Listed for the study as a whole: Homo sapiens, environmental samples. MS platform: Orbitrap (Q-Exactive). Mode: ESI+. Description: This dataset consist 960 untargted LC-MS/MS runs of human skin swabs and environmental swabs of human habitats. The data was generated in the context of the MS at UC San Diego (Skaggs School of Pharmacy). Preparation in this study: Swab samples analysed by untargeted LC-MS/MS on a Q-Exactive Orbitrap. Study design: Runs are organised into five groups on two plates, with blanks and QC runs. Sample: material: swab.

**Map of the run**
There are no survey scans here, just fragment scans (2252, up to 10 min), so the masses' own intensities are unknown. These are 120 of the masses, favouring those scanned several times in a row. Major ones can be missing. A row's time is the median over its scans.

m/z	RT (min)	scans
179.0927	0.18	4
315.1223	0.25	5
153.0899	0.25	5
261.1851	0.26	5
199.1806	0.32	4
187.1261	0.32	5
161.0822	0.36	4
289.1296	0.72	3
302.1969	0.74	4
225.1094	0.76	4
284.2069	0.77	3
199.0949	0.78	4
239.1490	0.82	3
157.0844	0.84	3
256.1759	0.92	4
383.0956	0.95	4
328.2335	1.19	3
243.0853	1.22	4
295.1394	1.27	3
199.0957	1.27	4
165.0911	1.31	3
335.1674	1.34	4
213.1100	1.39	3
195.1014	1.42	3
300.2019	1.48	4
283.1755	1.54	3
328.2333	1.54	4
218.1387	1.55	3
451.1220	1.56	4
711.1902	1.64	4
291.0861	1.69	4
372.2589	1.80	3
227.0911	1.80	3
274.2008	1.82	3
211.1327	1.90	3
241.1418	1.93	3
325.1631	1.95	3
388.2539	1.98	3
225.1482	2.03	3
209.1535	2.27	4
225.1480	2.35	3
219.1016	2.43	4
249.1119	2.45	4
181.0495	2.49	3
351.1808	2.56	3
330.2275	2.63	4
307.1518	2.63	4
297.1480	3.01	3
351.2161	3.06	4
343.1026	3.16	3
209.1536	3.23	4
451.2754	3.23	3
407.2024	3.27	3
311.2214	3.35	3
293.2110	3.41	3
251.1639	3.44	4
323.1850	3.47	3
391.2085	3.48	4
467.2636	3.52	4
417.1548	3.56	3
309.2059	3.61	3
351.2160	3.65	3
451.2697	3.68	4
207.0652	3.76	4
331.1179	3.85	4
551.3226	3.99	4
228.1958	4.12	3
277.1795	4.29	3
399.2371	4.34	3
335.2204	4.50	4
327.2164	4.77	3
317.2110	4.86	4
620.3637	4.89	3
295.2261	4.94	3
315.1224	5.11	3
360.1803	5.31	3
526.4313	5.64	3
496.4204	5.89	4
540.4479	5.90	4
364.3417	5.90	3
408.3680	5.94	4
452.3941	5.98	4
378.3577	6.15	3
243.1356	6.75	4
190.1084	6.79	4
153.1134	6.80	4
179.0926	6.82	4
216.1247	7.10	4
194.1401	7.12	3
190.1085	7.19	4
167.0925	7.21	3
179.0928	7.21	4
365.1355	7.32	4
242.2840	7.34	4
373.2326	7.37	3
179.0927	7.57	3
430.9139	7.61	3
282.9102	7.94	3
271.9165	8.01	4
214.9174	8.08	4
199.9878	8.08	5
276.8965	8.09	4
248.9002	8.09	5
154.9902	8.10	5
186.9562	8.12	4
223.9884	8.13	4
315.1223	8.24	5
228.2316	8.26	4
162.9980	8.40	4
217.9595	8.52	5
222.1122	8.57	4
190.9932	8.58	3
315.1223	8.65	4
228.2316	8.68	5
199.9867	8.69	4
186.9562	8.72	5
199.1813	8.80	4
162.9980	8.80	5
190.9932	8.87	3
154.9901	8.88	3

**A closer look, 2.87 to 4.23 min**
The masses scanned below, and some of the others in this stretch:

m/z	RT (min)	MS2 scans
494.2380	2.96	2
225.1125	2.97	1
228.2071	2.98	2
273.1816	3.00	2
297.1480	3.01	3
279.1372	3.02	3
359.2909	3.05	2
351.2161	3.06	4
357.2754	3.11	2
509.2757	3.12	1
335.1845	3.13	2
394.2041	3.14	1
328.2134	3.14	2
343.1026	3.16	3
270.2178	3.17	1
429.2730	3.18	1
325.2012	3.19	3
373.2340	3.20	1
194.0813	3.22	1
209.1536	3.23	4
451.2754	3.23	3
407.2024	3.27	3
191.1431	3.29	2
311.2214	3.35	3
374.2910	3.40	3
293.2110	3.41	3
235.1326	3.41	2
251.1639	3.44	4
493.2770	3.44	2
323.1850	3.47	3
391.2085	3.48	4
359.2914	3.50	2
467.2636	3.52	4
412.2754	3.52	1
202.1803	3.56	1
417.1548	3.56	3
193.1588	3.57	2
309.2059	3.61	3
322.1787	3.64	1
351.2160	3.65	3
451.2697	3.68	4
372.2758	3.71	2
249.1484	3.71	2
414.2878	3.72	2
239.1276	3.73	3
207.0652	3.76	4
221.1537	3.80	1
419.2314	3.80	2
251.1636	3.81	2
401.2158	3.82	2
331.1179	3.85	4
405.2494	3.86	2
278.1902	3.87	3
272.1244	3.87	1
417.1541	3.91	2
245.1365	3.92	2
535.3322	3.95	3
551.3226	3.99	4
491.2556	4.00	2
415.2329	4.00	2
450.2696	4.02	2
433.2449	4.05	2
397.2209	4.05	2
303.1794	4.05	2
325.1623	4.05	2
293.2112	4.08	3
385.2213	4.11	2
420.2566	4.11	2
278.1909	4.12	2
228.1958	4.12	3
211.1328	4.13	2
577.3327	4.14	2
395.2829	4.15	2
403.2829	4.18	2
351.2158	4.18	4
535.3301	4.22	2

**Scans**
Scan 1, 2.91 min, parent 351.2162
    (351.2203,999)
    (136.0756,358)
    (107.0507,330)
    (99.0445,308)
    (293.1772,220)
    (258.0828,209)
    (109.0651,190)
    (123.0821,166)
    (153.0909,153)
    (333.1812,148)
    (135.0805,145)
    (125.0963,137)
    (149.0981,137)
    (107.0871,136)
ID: Fragments with one fitting formula: 109.0651 C7H9O+, 99.0445 C5H7O2+. No formula scored well. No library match.

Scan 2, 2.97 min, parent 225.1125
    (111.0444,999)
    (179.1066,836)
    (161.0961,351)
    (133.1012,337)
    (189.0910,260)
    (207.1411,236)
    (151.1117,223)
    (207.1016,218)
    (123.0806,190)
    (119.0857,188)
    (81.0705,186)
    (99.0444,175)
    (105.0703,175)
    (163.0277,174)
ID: Likely formula C12H16O4 ([M+H]+, ion C12H17O4+).
Peak assignments: 81.0705 C6H9+ | 99.0444 C5H7O2+ | 105.0703 C8H9+ | 111.0444 C6H7O2+ | 119.0857 C9H11+ | 133.1012 C10H13+ (loss of C2H4O4) | 151.1117 C10H15O+ (loss of C2H2O3) | 161.0961 C11H13O+ (loss of CH2O2 + H2O) | 179.1066 C11H15O2+ (loss of CH2O2) | 189.0910 C12H13O2+ (loss of 2 H2O) | 207.1016 C12H15O3+ (loss of H2O)

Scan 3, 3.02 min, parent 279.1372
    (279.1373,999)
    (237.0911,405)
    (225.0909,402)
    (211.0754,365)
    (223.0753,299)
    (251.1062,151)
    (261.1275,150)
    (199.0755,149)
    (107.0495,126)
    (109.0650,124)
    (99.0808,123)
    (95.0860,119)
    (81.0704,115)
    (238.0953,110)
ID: Likely formula C19H18O2 ([M+H]+, ion C19H19O2+).
Candidates for C19H18O2 [M+H]+, with the chance of each: 0.20 Oc1ccc2cc1-c1cc(ccc1O)CCC=CC=CC2 | 0.08 Oc1ccc2cc1Oc1ccc(cc1)CCC=CC=CC2 | 0.72 not listed
Peak assignments: 81.0704 C6H9+ | 95.0860 C7H11+ | 99.0808 C6H11O+ | 107.0495 C7H7O+ | 109.0650 C7H9O+ | 199.0755 C13H11O2+ (loss of C6H8) | 211.0754 C14H11O2+ (loss of C5H8) | 223.0753 C15H11O2+ (loss of C4H8) | 225.0909 C15H13O2+ (loss of C4H6) | 237.0911 C16H13O2+ (loss of C3H6) | 251.1062 C17H15O2+ (loss of C2H4) | 261.1275 C19H17O+ (loss of H2O) | 279.1373 C19H19O2+ precursor

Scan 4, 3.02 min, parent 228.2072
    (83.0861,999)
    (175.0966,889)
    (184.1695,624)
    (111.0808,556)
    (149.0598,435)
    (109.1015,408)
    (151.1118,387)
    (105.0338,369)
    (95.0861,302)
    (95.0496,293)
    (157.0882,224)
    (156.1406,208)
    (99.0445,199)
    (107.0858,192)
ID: Tentative composition C12H26N3O+. A better scan would help confirm this.
Peak assignments: 83.0861 C6H11+ | 95.0496 C6H7O+ | 95.0861 C7H11+ | 105.0338 C7H5O+ | 107.0858 C8H11+ | 109.1015 C8H13+ | 111.0808 C7H11O+ | 184.1695 C11H22NO+ (loss of CH4N2)

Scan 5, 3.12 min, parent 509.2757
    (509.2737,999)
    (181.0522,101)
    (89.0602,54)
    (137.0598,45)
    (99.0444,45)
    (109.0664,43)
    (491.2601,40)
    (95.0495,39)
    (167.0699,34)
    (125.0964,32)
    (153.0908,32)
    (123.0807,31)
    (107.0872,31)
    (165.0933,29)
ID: Fragments with one fitting formula: 99.0444 C5H7O2+, 95.0495 C6H7O+, 89.0602 C4H9O2+. No formula scored well. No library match.

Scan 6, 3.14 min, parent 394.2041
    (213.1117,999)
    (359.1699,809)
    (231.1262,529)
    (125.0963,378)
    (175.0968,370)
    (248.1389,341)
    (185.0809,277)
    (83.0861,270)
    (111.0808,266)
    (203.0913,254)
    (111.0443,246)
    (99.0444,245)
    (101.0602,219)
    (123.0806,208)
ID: Composition C17H32NO9+; not identified further.
Peak assignments: 83.0861 C6H11+ | 99.0444 C5H7O2+ | 101.0602 C5H9O2+ | 111.0443 C6H7O2+ | 111.0808 C7H11O+ | 175.0968 C8H15O4+ | 185.0809 C9H13O4+ | 203.0913 C9H15O5+ | 213.1117 C11H17O4+ | 231.1262 C14H17NO2+• | 359.1699 C17H27O8+ (loss of H2O + NH3)

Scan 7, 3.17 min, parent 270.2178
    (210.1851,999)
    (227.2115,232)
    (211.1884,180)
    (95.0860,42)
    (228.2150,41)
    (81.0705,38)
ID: Likely formula C14H27N3O2 ([M+H]+, ion C14H28N3O2+).
Peak assignments: 95.0860 C7H11+ | 210.1851 C13H24NO+ (loss of CH4N2O) | 227.2115 C13H27N2O+ (loss of HNCO)

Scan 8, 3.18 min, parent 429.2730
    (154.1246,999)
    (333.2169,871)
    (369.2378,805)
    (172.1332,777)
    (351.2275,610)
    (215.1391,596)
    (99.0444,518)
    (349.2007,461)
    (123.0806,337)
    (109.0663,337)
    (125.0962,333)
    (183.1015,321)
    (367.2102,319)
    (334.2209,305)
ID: Possibly a dimer of the ion at 215.1391. Neutral losses: C6H6 to 351.2275. Fragments with one fitting formula: 99.0444 C5H7O2+. No formula scored well. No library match.

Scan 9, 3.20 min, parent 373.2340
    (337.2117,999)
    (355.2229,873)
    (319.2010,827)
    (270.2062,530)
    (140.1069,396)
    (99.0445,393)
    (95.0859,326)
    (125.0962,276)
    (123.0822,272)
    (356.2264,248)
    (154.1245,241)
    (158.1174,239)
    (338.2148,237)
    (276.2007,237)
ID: Candidate ion formulas, none certain: C18H33N2O6+ 0.86. Top candidate: [M+H]+ of C18H32N2O6. If C18H33N2O6+: assigned product ions: 355.2229 C18H31N2O5+, 337.2117 C18H29N2O4+, 319.2010 C18H27N2O3+, 270.2062 C15H28NO3+, 158.1174 C8H16NO2+, 140.1069 C8H14NO+, 99.0445 C5H7O2+, 95.0859 C7H11+. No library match.

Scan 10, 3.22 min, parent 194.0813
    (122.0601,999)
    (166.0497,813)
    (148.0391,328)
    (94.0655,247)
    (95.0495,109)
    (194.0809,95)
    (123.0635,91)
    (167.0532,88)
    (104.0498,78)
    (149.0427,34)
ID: Likely formula C10H11NO3 ([M+H]+, ion C10H12NO3+). Likely class: Benzene and substituted derivatives.
Peak assignments: 94.0655 C6H8N+ | 95.0495 C6H7O+ (loss of C4H5NO2) | 104.0498 C7H6N+ (loss of C3H6O3) | 122.0601 C7H8NO+ (loss of C3H4O2) | 148.0391 C8H6NO2+ (loss of C2H6O) | 166.0497 C8H8NO3+ (loss of C2H4) | 194.0809 C10H12NO3+ precursor

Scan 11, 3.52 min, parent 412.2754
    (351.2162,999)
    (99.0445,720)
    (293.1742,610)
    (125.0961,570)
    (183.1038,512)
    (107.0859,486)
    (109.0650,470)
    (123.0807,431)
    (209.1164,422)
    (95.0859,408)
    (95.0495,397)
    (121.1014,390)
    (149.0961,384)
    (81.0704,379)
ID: Fragments with one fitting formula: 121.1014 C9H13+, 109.0650 C7H9O+, 107.0859 C8H11+, 99.0445 C5H7O2+, 95.0859 C7H11+, 95.0495 C6H7O+, 81.0704 C6H9+. No formula scored well. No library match.

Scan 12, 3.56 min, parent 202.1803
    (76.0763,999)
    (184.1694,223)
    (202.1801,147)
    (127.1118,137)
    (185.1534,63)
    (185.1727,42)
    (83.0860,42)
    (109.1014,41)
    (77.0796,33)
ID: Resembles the [M+H]+ spectrum of Lauric isopropanolamide (CCCCCCCCCCCC(=O)NCC(C)O, m/z 258.2428); the precursor differs by -C4H8. Ion C11H24NO2+, neutral C11H23NO2. Reads as C4H8 fewer (shorter chain). The formula is firmer than the structure.
Peak assignments: 76.0763 C3H10NO+ | 83.0860 C6H11+ | 109.1014 C8H13+ | 127.1118 C8H15O+ (loss of C3H9NO) | 184.1694 C11H22NO+ (loss of H2O) | 185.1534 C11H21O2+ (loss of NH3) | 202.1801 C11H24NO2+ precursor

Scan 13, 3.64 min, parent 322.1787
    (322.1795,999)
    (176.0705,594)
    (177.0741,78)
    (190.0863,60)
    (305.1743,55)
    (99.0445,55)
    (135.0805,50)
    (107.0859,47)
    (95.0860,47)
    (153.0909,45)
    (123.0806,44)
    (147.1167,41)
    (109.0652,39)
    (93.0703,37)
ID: Fragments with one fitting formula: 147.1167 C11H15+, 109.0652 C7H9O+, 107.0859 C8H11+, 99.0445 C5H7O2+, 95.0860 C7H11+, 93.0703 C7H9+. Candidate ion formulas, none certain: C21H24NO2+ 0.16. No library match.

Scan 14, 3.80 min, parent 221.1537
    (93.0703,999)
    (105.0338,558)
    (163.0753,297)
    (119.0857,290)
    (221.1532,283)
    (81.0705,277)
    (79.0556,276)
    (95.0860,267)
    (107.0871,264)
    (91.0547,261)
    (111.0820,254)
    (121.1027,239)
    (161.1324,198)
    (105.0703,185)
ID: Composition C14H21O2+; not identified further.
Peak assignments: 81.0705 C6H9+ | 91.0547 C7H7+ | 93.0703 C7H9+ | 95.0860 C7H11+ | 105.0338 C7H5O+ | 105.0703 C8H9+ | 119.0857 C9H11+ | 161.1324 C12H17+ (loss of C2H4O2) | 163.0753 C10H11O2+ (loss of C4H10) | 221.1532 C14H21O2+ precursor

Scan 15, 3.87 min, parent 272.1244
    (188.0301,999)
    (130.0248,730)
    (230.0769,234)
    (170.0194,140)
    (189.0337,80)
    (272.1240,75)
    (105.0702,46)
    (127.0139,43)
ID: Neutral losses: C3H6 to 230.0769. Candidate ion formulas, none certain: C11H18N3O5+ 0.56. Top candidate: [M+H]+ of C11H17N3O5. If C11H18N3O5+: fragment formulas: 230.0769 C8H12N3O5+, 188.0301 C5H6N3O5+, 170.0194 C5H4N3O4+, 130.0248 C3H4N3O3+, 127.0139 C4H3N2O3+, 105.0702 C8H9+. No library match.

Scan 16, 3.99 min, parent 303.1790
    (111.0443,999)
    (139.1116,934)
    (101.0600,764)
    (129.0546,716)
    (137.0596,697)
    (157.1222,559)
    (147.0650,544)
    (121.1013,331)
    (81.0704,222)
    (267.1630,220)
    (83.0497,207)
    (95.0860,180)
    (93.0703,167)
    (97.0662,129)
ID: Composition C15H27O6+; not identified further.
Peak assignments: 81.0704 C6H9+ | 83.0497 C5H7O+ | 93.0703 C7H9+ | 95.0860 C7H11+ | 101.0600 C5H9O2+ | 111.0443 C6H7O2+ | 121.1013 C9H13+ | 129.0546 C6H9O3+ | 137.0596 C8H9O2+ | 139.1116 C9H15O+ | 147.0650 C6H11O4+ | 157.1222 C9H17O2+

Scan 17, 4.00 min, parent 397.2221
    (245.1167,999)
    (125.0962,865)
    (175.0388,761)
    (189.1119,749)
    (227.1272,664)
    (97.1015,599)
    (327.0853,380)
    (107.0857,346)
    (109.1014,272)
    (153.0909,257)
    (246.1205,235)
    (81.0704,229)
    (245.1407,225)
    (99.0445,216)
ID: Fragments with one fitting formula: 109.1014 C8H13+, 107.0857 C8H11+, 99.0445 C5H7O2+, 97.1015 C7H13+, 81.0704 C6H9+. Candidate ion formulas, none certain: C21H33O7+ 0.42. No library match.

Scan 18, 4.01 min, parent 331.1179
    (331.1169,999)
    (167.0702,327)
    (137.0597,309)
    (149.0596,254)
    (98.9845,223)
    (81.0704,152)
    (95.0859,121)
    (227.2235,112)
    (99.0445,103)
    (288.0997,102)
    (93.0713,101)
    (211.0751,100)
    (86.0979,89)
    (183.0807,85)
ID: Fragments with one fitting formula: 99.0445 C5H7O2+, 95.0859 C7H11+, 81.0704 C6H9+. No formula scored well. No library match.

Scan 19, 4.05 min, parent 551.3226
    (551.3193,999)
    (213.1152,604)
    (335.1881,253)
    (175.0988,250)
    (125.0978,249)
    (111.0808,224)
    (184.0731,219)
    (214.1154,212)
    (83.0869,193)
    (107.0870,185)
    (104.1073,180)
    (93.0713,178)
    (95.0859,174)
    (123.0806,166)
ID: Fragments with one fitting formula: 111.0808 C7H11O+, 104.1073 C5H14NO+, 95.0859 C7H11+. No formula scored well. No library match.

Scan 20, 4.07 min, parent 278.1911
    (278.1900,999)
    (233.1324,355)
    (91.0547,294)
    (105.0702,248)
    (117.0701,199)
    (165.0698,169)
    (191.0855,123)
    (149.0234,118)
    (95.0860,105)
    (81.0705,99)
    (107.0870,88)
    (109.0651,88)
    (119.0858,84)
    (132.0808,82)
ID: Tentative composition C20H24N+. Likely class: Dibenzocycloheptenes.
Peak assignments: 81.0705 C6H9+ | 91.0547 C7H7+ | 95.0860 C7H11+ | 105.0702 C8H9+ | 117.0701 C9H9+ | 119.0858 C9H11+ | 132.0808 C9H10N+ | 165.0698 C13H9+ | 191.0855 C15H11+ (loss of C5H13N) | 233.1324 C18H17+ (loss of C2H7N) | 278.1900 C20H24N+ precursor

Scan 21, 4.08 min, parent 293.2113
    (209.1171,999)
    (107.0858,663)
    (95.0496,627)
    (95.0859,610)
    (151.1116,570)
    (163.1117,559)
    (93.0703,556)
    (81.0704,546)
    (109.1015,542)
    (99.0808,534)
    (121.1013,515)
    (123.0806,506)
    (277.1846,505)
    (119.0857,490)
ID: Candidate ion formulas, none certain: C18H29O3+ 0.72. If C18H29O3+: fragments: 209.1171 C12H17O3+, 163.1117 C11H15O+, 151.1116 C10H15O+, 121.1013 C9H13+, 119.0857 C9H11+, 109.1015 C8H13+, 107.0858 C8H11+, 99.0808 C6H11O+, 95.0859 C7H11+, 95.0496 C6H7O+, 93.0703 C7H9+, 81.0704 C6H9+. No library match.

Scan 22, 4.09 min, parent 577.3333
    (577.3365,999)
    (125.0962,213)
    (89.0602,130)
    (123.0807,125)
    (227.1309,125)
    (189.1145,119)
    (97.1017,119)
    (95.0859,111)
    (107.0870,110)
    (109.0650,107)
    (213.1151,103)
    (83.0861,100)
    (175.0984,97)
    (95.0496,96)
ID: Fragments with one fitting formula: 109.0650 C7H9O+, 97.1017 C7H13+, 95.0859 C7H11+, 95.0496 C6H7O+, 89.0602 C4H9O2+, 83.0861 C6H11+. No formula scored well. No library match.

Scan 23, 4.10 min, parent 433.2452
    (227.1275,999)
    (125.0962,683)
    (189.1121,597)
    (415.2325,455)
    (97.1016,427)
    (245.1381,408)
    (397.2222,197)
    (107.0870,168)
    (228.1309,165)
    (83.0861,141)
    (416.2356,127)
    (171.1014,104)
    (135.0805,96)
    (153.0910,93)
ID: Reads as magnesium adduct ion (MgC18H39N3O5S+).

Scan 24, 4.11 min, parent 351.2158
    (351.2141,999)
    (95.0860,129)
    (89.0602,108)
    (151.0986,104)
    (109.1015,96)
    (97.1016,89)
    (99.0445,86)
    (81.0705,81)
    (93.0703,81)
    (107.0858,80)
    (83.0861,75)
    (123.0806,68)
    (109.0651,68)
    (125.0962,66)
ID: Fragments with one fitting formula: 109.1015 C8H13+, 109.0651 C7H9O+, 107.0858 C8H11+, 99.0445 C5H7O2+, 97.1016 C7H13+, 95.0860 C7H11+, 93.0703 C7H9+, 89.0602 C4H9O2+, 83.0861 C6H11+, 81.0705 C6H9+. No formula scored well. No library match.

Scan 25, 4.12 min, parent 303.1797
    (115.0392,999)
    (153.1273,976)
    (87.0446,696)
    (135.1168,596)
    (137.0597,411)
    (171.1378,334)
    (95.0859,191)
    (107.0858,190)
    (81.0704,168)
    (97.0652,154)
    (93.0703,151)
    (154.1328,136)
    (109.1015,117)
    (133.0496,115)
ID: Likely formula C15H26O6 ([M+H]+, ion C15H27O6+).
Peak assignments: 81.0704 C6H9+ | 87.0446 C4H7O2+ | 93.0703 C7H9+ | 95.0859 C7H11+ | 97.0652 C6H9O+ | 107.0858 C8H11+ | 109.1015 C8H13+ | 115.0392 C5H7O3+ | 133.0496 C5H9O4+ | 135.1168 C10H15+ | 137.0597 C8H9O2+ | 153.1273 C10H17O+ | 171.1378 C10H19O2+

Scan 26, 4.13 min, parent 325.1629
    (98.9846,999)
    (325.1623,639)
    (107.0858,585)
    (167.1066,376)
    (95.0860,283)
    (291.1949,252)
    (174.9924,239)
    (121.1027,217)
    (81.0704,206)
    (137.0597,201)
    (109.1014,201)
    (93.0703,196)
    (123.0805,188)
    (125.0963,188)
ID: Appears at about the same time as scan 25, and together they fit one molecule, C15H26O6, as [M+H]+ there and [M+Na]+ here. The ion is then C15H26NaO6+.
Peak assignments: 81.0704 C6H9+ | 93.0703 C7H9+ | 95.0860 C7H11+ | 107.0858 C8H11+ | 109.1014 C8H13+ | 137.0597 C8H9O2+ | 167.1066 C10H15O2+ | 325.1623 C15H26NaO6+ precursor

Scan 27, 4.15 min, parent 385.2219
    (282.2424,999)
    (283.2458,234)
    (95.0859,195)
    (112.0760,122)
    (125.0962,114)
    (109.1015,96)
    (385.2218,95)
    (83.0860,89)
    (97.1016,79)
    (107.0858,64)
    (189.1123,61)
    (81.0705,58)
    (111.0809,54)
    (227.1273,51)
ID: Tentative composition C20H33O7+. Another ion of the same compound would help confirm this. Much of the strong signal is not assigned to this ion.

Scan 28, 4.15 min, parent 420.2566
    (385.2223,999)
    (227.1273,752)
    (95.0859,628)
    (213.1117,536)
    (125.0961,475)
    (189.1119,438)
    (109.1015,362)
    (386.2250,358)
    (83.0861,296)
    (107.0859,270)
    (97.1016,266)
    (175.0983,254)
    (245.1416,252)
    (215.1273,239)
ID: Tentative composition C20H38NO8+.
Peak assignments: 83.0861 C6H11+ | 95.0859 C7H11+ | 97.1016 C7H13+ | 107.0859 C8H11+ | 109.1015 C8H13+ | 189.1119 C9H17O4+ | 213.1117 C11H17O4+ | 215.1273 C11H19O4+ | 227.1273 C12H19O4+ | 385.2223 C20H33O7+ (loss of H2O + NH3)

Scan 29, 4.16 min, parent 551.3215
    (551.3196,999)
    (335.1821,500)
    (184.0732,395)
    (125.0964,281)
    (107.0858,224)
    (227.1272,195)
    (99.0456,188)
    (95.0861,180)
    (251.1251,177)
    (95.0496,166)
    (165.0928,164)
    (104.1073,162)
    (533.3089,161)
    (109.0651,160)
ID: Fragments with one fitting formula: 109.0651 C7H9O+, 107.0858 C8H11+, 104.1073 C5H14NO+, 95.0861 C7H11+, 95.0496 C6H7O+. No formula scored well. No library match.

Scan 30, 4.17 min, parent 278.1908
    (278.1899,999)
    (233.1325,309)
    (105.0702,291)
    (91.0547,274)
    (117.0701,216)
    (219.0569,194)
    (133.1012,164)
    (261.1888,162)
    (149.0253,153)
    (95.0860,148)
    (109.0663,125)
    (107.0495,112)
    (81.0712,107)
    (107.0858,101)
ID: Tentative composition C20H24N+.
Peak assignments: 91.0547 C7H7+ | 95.0860 C7H11+ | 105.0702 C8H9+ | 107.0858 C8H11+ | 117.0701 C9H9+ | 133.1012 C10H13+ | 233.1325 C18H17+ (loss of C2H7N) | 278.1899 C20H24N+ precursor

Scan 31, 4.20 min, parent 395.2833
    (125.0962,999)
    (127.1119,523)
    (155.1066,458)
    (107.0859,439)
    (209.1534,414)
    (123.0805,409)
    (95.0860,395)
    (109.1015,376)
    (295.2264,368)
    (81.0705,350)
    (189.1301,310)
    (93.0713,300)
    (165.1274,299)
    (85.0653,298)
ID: Fragments with one fitting formula: 127.1119 C8H15O+, 109.1015 C8H13+, 107.0859 C8H11+, 95.0860 C7H11+, 85.0653 C5H9O+, 81.0705 C6H9+. No formula scored well. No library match.

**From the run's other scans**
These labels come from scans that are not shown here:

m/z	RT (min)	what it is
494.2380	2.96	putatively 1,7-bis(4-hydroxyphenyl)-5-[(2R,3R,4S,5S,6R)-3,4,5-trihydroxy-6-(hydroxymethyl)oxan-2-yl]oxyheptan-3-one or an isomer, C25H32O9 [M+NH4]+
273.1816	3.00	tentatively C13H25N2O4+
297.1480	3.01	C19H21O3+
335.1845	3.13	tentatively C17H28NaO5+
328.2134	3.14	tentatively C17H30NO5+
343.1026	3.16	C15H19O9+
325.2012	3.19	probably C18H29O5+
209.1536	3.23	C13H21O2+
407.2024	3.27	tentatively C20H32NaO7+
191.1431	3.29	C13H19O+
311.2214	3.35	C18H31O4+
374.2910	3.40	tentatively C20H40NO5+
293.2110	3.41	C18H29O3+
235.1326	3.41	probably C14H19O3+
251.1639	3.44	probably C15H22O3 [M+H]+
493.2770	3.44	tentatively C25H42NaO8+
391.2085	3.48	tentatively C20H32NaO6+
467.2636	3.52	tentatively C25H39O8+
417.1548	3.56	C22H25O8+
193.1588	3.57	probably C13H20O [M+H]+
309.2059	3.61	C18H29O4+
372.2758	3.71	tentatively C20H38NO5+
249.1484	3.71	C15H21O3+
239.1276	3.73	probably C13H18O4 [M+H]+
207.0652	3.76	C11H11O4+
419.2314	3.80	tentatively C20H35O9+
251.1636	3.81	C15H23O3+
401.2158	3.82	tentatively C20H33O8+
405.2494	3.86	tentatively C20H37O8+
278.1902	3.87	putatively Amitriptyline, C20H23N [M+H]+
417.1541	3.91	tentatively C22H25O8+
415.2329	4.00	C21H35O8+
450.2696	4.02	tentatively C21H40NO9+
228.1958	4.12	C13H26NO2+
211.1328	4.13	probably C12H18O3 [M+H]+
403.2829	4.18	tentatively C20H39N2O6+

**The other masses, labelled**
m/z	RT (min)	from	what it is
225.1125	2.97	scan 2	probably C12H16O4 [M+H]+
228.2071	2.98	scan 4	tentatively C12H26N3O+
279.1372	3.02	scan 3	probably C19H18O2 [M+H]+
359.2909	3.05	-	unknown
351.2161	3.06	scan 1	unknown
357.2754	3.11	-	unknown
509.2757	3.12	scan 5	unknown
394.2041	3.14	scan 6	C17H32NO9+
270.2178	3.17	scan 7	probably C14H27N3O2 [M+H]+
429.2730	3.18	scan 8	unknown
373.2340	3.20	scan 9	unknown
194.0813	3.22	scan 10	probably C10H11NO3 [M+H]+
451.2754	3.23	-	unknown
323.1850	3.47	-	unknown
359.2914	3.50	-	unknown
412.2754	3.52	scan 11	unknown
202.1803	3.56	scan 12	probably C11H23NO2 [M+H]+
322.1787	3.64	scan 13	unknown
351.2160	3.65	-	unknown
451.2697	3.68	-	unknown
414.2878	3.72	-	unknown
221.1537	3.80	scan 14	C14H21O2+
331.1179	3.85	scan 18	unknown
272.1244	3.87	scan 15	unknown
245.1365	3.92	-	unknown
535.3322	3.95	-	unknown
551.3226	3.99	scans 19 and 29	unknown
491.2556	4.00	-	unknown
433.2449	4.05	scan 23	probably a magnesium adduct ion
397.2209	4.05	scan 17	unknown
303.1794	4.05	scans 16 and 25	probably C15H26O6 [M+H]+
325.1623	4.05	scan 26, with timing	probably [M+Na]+ of the molecule that gives 303.1794 (C15H26O6)
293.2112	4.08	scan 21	unknown
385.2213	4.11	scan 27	tentatively C20H33O7+ (the spectrum may be mixed)
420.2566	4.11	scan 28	tentatively C20H38NO8+
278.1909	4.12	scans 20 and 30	tentatively C20H24N+
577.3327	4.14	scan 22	unknown
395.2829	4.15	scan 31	unknown
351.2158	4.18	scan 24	unknown
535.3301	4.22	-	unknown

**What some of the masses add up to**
- At 4.05 min, 2 masses probably come from one molecule, C15H26O6: 303.1794 [M+H]+ and 325.1623 [M+Na]+.